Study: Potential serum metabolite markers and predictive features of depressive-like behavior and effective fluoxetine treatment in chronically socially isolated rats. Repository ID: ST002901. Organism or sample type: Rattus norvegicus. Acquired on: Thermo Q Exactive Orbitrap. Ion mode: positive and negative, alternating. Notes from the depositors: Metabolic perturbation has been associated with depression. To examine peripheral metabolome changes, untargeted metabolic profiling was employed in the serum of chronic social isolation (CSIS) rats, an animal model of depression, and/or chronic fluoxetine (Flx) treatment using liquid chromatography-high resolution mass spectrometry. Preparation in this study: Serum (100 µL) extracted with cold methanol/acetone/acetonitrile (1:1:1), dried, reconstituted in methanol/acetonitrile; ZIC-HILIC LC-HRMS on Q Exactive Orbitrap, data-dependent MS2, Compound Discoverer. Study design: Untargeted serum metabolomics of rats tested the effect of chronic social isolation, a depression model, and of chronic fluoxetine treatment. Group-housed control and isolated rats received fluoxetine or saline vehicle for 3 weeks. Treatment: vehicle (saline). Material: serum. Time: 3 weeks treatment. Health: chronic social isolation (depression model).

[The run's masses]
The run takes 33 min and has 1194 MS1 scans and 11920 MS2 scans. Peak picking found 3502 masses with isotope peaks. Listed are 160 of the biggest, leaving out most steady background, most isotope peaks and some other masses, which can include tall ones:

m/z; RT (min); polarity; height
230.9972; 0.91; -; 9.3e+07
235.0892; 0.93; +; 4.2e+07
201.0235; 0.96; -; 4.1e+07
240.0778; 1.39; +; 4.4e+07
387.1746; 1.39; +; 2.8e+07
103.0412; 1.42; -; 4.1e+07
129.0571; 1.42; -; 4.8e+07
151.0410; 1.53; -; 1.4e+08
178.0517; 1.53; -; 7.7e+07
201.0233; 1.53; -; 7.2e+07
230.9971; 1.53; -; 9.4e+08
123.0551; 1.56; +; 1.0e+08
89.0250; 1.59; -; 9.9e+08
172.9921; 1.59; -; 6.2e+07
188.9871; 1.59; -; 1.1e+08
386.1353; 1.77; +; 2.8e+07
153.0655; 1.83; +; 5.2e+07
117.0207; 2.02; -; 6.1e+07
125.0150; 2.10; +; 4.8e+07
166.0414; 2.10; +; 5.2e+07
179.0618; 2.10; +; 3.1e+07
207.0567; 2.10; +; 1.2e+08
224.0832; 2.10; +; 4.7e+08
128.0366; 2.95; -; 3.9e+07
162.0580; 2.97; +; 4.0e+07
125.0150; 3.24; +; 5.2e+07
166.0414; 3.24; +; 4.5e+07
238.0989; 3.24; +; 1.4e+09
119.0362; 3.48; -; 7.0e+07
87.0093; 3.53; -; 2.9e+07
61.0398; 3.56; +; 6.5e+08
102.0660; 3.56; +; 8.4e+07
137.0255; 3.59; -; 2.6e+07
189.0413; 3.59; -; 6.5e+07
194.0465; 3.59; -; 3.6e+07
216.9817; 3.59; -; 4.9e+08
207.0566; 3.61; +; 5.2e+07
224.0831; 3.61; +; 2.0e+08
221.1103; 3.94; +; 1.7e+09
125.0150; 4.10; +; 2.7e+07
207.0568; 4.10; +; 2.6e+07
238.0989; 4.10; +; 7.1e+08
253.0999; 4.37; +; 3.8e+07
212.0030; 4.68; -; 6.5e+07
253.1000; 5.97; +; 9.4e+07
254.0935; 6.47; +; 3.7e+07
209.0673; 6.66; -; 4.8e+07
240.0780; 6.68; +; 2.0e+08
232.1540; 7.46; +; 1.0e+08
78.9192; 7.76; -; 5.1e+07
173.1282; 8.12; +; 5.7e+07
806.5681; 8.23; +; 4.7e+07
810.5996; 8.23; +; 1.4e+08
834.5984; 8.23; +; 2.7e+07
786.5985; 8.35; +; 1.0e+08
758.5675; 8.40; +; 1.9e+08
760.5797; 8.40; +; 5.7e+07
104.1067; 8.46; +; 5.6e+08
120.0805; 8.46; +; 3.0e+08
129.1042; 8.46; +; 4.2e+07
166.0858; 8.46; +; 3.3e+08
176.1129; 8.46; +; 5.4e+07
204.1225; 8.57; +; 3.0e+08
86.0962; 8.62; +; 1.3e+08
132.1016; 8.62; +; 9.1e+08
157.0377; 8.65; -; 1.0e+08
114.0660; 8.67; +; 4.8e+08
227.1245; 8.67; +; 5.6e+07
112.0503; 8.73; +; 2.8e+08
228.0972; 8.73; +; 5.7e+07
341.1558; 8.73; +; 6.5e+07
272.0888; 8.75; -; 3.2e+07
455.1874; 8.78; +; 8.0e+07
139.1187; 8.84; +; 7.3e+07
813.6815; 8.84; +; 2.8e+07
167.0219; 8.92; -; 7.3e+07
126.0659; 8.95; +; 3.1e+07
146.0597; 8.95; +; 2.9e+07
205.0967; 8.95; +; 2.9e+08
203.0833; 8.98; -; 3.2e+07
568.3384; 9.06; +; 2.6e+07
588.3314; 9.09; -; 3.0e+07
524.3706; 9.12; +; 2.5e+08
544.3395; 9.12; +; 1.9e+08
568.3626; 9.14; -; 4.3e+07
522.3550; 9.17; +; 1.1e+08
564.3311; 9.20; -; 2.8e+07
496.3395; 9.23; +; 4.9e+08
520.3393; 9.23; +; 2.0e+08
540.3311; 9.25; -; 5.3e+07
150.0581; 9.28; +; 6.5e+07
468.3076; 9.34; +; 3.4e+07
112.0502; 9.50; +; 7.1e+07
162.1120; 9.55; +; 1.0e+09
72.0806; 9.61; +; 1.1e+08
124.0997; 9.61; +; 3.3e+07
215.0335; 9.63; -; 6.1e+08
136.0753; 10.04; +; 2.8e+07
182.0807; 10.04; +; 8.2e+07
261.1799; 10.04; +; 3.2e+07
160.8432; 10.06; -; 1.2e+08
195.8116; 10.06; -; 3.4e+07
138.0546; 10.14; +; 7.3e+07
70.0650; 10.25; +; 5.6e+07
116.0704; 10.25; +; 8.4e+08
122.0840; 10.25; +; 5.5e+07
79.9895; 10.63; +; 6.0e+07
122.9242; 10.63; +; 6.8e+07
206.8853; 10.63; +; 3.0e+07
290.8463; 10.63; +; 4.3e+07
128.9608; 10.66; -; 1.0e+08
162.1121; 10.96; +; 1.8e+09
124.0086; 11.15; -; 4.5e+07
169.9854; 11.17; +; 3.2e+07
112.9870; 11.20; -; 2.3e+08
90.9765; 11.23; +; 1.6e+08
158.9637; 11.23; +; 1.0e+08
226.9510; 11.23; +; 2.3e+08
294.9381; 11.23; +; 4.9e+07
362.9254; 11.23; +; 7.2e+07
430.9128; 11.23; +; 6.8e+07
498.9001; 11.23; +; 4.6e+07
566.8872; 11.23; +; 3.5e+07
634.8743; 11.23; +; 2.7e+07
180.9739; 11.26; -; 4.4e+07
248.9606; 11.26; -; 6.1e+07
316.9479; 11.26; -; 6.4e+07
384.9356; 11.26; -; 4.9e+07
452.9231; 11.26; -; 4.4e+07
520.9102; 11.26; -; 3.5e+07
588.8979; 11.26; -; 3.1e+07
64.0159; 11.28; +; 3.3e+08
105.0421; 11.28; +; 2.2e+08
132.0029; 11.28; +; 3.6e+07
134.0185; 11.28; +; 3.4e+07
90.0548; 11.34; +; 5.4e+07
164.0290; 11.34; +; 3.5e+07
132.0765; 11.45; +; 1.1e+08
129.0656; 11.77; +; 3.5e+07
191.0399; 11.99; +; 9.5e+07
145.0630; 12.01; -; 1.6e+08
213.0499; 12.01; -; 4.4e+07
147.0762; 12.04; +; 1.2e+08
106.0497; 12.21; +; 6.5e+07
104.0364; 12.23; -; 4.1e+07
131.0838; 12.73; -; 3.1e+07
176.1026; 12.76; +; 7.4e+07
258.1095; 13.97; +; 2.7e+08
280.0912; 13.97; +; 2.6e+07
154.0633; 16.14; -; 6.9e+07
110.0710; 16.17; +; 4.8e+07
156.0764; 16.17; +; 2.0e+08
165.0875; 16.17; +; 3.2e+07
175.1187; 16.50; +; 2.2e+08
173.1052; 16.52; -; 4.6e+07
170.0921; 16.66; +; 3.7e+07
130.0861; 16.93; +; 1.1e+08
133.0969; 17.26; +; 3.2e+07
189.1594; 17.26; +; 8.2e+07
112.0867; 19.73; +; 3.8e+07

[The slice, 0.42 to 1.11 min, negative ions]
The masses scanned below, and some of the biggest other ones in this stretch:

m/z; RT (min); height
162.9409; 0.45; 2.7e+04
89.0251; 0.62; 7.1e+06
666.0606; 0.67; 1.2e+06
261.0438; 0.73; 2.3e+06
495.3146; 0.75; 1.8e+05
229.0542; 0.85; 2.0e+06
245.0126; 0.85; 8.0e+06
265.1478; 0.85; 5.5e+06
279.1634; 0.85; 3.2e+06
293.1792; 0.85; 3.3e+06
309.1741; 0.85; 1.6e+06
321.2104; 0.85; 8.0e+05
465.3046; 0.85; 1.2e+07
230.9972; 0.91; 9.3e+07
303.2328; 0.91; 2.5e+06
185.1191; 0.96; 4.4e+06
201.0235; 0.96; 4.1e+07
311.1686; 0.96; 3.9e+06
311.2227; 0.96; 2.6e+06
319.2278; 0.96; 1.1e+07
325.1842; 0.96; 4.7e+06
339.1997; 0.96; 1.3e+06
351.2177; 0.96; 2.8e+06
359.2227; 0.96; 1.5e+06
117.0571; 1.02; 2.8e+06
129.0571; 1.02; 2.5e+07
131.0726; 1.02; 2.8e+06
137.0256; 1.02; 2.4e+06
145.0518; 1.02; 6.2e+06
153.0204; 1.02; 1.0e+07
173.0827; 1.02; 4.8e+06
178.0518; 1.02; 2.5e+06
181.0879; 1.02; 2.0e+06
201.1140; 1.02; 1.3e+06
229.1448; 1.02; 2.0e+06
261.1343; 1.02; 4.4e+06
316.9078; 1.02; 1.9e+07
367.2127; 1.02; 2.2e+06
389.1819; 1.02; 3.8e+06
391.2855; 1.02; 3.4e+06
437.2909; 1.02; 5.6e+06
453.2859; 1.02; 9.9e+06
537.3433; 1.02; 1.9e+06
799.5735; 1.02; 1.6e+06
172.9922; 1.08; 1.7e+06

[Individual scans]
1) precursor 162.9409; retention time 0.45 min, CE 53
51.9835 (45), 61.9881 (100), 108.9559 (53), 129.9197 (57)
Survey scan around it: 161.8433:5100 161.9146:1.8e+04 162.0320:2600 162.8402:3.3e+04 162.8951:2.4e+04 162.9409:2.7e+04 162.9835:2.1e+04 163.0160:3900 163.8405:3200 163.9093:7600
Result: Reads as inorganic or metal-containing ion. (p = 0.65) The spectrum may be mixed.

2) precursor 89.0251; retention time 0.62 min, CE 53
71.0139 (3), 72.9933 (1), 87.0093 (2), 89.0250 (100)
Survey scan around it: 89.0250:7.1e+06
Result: Likely formula C3H6O3 ([M-H]-, ion C3H5O3-). (p = 0.84).
Assigned peaks:
71.0139 = C3H3O2- (loss of H2O)
72.9933 = C2HO3- (loss of CH4)
89.0250 = precursor
Chance of each structure for C3H6O3 [M-H]-:
Lactic acid, CC(O)C(=O)O (0.12)
1,1-dihydroxypropan-2-one, CC(=O)C(O)O (0.08)
Dihydroxyacetone, O=C(CO)CO (0.06)
prop-2-ene-1,1,2-triol, C=C(O)C(O)O (0.05)
3,3-dihydroxypropanal, O=CCC(O)O (0.04)
something else (0.65)

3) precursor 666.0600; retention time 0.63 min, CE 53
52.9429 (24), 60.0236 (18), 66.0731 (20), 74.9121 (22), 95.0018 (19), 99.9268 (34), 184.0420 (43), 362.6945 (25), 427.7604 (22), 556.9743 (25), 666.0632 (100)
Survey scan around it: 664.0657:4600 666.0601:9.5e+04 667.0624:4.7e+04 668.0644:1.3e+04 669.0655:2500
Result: Reads as inorganic or metal-containing ion. (p = 0.65)

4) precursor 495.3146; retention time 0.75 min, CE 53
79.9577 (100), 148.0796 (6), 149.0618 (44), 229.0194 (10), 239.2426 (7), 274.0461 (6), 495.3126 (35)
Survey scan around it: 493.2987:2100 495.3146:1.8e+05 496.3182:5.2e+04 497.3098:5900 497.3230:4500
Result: Likely formula C28H48O5S ([M-H]-, ion C28H47O5S-). (p = 0.96). Class: Prenol lipids.
Assigned peaks:
149.0618 = C9H9O2-
495.3126 = precursor

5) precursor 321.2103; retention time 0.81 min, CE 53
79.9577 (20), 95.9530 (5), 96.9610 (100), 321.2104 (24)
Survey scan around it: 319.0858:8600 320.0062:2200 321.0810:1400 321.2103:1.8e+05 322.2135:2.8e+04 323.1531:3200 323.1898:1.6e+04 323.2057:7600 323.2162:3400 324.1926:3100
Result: Likely formula C16H34O4S ([M-H]-, ion C16H33O4S-). (p = 0.91). Class: Organic sulfuric acids and derivatives. A better scan would help confirm this.
Assigned peaks:
96.9610 = HO4S-
321.2104 = precursor

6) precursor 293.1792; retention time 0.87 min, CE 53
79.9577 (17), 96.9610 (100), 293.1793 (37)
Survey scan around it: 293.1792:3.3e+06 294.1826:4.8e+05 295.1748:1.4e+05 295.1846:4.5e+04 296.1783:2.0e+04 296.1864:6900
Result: Likely formula C14H30O4S ([M-H]-, ion C14H29O4S-). (p = 0.98). Class: Organic sulfuric acids and derivatives.
Assigned peaks:
96.9610 = HO4S- (loss of C14H28)
293.1793 = precursor

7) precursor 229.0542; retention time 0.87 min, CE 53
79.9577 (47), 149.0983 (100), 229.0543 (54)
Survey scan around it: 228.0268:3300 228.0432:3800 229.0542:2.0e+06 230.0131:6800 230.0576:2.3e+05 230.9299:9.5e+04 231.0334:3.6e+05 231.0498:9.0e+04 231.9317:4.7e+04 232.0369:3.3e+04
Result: Likely formula C10H14O4S ([M-H]-, ion C10H13O4S-). (p = 0.99). Class: Organic sulfuric acids and derivatives.
Assigned peaks:
149.0983 = C10H13O- (loss of SO3)
229.0543 = precursor
Chance of each structure for C10H14O4S [M-H]-:
thymol sulfate, Cc1ccc(C(C)C)c(OS(=O)(=O)O)c1 (0.07)
(4-tert-butylphenyl) hydrogen sulfate, CC(C)(C)c1ccc(OS(=O)(=O)O)cc1 (in silico) (0.03)
something else (0.90)

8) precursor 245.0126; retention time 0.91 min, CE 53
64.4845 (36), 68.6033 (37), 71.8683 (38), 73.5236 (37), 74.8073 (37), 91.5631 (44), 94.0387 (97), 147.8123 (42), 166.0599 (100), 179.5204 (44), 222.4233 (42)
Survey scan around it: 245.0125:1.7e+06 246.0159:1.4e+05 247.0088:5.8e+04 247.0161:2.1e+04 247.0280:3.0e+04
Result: The ion is C9H9O6S-. A better scan would help confirm this. Much of the strong signal is not assigned to this ion.

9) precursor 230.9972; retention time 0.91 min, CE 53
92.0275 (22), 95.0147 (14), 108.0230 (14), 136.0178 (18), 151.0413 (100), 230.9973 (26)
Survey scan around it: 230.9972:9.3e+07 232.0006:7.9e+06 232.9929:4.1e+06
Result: Tentative composition C8H7O6S-. (p = 0.89).
Assigned peaks:
92.0275 = C6H4O-•
95.0147 = C5H3O2- (loss of C3H4O4S)
108.0230 = C6H4O2-•
136.0178 = C7H4O3-•
151.0413 = C8H7O3- (loss of SO3)
230.9973 = precursor
Chance of each structure for C8H8O6S [M-H]-:
methyl-4-hydroxybenzoate O-sulfate, COC(=O)c1ccc(OS(=O)(=O)O)cc1 (0.19)
Vanillin-4-sulfate, COc1cc(C=O)ccc1OS(=O)(=O)O (0.04)
something else (0.77)

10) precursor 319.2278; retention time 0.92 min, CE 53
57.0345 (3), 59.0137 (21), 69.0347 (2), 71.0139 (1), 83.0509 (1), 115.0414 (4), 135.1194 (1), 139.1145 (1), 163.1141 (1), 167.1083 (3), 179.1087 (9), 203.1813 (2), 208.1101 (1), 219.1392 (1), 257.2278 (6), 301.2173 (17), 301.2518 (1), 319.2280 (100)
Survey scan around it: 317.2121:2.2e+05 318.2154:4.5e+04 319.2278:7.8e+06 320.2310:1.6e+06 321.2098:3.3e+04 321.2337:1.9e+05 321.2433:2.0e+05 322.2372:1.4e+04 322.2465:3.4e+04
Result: C20H32O3, [M-H]-: FA 20:4;O or an isomer (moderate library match). The places of the oxygens and of any double bond are not determined. (fatty acid).
Assigned peaks:
57.0345 = C3H5O-
59.0137 = C2H3O2-
69.0347 = C4H5O-
71.0139 = C3H3O2-
83.0509 = C5H7O-
163.1141 = C11H15O- (loss of C9H16O2)
179.1087 = C11H15O2- (loss of C9H16O)
203.1813 = C15H23- (loss of C5H8O3)
257.2278 = C19H29- (loss of CH2O3)
301.2173 = C20H29O2- (loss of H2O)
319.2280 = precursor

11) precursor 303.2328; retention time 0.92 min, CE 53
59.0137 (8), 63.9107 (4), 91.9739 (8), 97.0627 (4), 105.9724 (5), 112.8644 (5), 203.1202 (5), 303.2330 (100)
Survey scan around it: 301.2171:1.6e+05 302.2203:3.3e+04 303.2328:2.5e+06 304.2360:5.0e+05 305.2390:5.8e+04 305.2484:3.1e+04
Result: Tentative composition C20H31O2-. A better scan would help confirm this.

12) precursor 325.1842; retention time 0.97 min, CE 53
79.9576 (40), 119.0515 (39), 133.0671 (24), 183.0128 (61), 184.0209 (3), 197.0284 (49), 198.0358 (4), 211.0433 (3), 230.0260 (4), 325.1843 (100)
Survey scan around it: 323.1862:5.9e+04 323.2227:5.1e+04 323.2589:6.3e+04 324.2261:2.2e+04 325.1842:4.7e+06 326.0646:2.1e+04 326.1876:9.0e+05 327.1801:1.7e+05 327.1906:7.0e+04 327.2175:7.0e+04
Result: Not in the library, but it fragments like C11-LAS (CCCCCCC(CCCC)c1ccc(S(=O)(=O)O)cc1) offset by +14.0157 = +CH2. So [M-H]- of C18H30O3S. Suggests one more CH2 (methylated form or homolog). The scaffold is a hypothesis.
Assigned peaks:
119.0515 = C8H7O-
133.0671 = C9H9O- (loss of C9H20O2S)
183.0128 = C8H7O3S- (loss of C10H22)
197.0284 = C9H9O3S- (loss of C9H20)
211.0433 = C10H11O3S- (loss of C8H18)
325.1843 = precursor

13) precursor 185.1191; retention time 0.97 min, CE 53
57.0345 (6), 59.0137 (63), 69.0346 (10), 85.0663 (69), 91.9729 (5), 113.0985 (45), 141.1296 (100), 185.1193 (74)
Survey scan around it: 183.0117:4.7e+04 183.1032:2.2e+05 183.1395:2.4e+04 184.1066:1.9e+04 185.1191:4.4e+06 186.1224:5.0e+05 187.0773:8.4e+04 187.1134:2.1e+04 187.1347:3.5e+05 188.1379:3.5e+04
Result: A weak lead: FA 10:1;O, C10H18O3, [M-H]-. (p = 0.52).
Assigned peaks:
57.0345 = C3H5O- (loss of C7H12O2)
59.0137 = C2H3O2- (loss of C8H14O)
69.0346 = C4H5O- (loss of C6H12O2)
85.0663 = C5H9O- (loss of C5H8O2)
113.0985 = C7H13O- (loss of C3H4O2)
141.1296 = C9H17O- (loss of CO2)
185.1193 = precursor

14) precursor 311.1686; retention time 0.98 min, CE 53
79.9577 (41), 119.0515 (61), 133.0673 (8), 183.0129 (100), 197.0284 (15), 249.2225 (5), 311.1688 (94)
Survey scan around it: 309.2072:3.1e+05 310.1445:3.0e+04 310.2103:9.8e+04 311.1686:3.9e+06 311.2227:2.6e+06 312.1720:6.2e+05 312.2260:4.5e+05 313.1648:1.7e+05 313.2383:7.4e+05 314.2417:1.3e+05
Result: Likely formula C17H28O3S ([M-H]-, ion C17H27O3S-). (p = 0.95). Class: Benzene and substituted derivatives.
Assigned peaks:
119.0515 = C8H7O- (loss of C9H20O2S)
183.0129 = C8H7O3S- (loss of C9H20)
197.0284 = C9H9O3S- (loss of C8H18)
311.1688 = precursor
Chance of each structure for C17H28O3S [M-H]-:
4-undecan-3-ylbenzenesulfonic acid, CCCCCCCCC(CC)c1ccc(S(=O)(=O)O)cc1 (0.13)
4-undecan-6-ylbenzenesulfonic acid, CCCCCC(CCCCC)c1ccc(S(=O)(=O)O)cc1 (0.11)
C11-LAS, CCCCCCC(CCCC)c1ccc(S(=O)(=O)O)cc1 (0.07)
4-undecan-2-ylbenzenesulfonic acid, CCCCCCCCCC(C)c1ccc(S(=O)(=O)O)cc1 (0.07)
something else (0.62)

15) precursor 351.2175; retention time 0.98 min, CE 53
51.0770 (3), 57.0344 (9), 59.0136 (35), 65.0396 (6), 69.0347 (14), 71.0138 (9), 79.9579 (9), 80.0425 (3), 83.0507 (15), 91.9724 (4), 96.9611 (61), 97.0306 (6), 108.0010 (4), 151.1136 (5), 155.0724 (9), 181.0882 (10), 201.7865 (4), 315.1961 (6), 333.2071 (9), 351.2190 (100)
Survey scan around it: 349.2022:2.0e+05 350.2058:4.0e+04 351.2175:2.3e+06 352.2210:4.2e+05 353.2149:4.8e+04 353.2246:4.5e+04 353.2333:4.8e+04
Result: Likely formula C20H32O5 ([M-H]-, ion C20H31O5-). (p = 0.86).
Assigned peaks:
57.0344 = C3H5O-
59.0136 = C2H3O2-
65.0396 = C5H5-
69.0347 = C4H5O-
71.0138 = C3H3O2-
83.0507 = C5H7O-
97.0306 = C5H5O2-
151.1136 = C10H15O-
155.0724 = C8H11O3- (loss of C12H20O2)
181.0882 = C10H13O3- (loss of C10H18O2)
333.2071 = C20H29O4- (loss of H2O)
351.2190 = precursor
Chance of each structure for C20H32O5 [M-H]-:
CCCCCC=CC=CC1CC(C(O)CC=CCCCC(=O)O)OO1 (0.15)
something else (0.85)

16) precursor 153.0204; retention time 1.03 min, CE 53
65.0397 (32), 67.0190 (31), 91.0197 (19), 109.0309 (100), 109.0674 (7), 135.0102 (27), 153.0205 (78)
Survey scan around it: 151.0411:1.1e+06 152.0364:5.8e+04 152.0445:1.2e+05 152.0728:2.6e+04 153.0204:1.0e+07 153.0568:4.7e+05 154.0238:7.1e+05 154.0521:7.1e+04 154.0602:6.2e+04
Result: Likely formula C7H6O4 ([M-H]-, ion C7H5O4-).

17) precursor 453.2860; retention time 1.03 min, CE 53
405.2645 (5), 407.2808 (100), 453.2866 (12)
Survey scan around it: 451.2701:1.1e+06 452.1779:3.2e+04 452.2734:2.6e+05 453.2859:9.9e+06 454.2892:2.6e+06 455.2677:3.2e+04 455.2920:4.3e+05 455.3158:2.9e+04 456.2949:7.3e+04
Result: cholic acid, C24H40O5, [M+HCOO]-, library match (level 2). SMILES C12(C)CCC(O)CC1CC(O)C1C2CC(O)C2(C)C(C(C)CCC(=O)O)CCC12. Class: Lipids and lipid-like molecules > Steroids and steroid derivatives.
Assigned peaks:
407.2808 = C24H39O5- (loss of CH2O2)
453.2866 = precursor

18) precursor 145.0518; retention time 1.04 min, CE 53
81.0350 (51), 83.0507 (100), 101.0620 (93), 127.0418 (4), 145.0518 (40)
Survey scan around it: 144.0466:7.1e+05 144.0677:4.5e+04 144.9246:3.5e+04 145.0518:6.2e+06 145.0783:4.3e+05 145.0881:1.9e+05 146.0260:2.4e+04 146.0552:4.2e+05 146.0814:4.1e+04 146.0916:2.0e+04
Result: Precursor loses CO2 to 101.0620. Formula: undetermined. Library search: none.

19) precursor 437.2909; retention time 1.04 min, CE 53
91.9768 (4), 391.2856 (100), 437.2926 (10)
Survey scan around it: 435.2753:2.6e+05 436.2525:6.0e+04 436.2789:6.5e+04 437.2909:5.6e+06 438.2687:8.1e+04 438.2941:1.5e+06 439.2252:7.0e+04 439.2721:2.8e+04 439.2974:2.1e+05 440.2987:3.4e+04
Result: Tentative composition C25H41O6-. (p = 0.71).
Assigned peaks:
391.2856 = C24H39O4- (loss of CH2O2)
437.2926 = precursor

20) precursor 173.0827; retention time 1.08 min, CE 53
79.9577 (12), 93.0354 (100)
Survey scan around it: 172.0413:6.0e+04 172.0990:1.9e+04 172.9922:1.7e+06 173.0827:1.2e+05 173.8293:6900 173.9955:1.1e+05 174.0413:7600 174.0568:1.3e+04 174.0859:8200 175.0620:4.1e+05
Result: Likely formula C8H14O4 ([M-H]-, ion C8H13O4-). (p = 0.74) The spectrum may be mixed.
Assigned peaks:
93.0354 = C6H5O-

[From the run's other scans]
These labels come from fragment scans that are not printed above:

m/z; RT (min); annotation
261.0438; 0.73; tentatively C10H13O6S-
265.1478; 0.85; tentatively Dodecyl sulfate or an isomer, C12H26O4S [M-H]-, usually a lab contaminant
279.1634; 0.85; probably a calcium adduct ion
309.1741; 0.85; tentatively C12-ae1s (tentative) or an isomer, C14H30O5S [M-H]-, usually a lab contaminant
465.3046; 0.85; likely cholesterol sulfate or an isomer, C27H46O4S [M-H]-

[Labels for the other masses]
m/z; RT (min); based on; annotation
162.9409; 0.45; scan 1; probably an inorganic or metal-containing ion
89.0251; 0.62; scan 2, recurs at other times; probably C3H6O3 [M-H]- (perhaps background, or a peak's tail)
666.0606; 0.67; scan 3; probably an inorganic or metal-containing ion
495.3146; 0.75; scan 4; probably C28H48O5S [M-H]-
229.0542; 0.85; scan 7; probably C10H14O4S [M-H]-
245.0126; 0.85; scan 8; probably C9H9O6S- (the spectrum may be mixed)
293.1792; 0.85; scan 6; probably C14H30O4S [M-H]-
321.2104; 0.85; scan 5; probably C16H34O4S [M-H]-
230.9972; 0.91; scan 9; tentatively C8H7O6S-
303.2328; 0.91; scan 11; tentatively C20H31O2-
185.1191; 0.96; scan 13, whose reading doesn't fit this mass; unknown
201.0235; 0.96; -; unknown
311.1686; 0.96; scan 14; probably C17H28O3S [M-H]-
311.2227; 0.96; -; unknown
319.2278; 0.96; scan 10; tentatively FA 20:4;O or an isomer, C20H32O3 [M-H]-
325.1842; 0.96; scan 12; probably C18H30O3S [M-H]-
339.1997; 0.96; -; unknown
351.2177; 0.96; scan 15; probably C20H32O5 [M-H]-
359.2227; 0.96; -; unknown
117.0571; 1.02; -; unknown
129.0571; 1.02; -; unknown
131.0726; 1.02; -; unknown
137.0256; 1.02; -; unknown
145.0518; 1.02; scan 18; unknown
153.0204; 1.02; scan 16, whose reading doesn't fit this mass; unknown
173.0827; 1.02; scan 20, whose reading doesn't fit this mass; unknown
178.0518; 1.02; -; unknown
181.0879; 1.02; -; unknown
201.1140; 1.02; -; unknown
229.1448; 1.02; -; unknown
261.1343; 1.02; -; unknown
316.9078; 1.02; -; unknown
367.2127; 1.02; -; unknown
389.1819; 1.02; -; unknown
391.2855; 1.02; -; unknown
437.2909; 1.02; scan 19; tentatively C25H41O6-
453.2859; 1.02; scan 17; putatively cholic acid, C24H40O5 [M+HCOO]-
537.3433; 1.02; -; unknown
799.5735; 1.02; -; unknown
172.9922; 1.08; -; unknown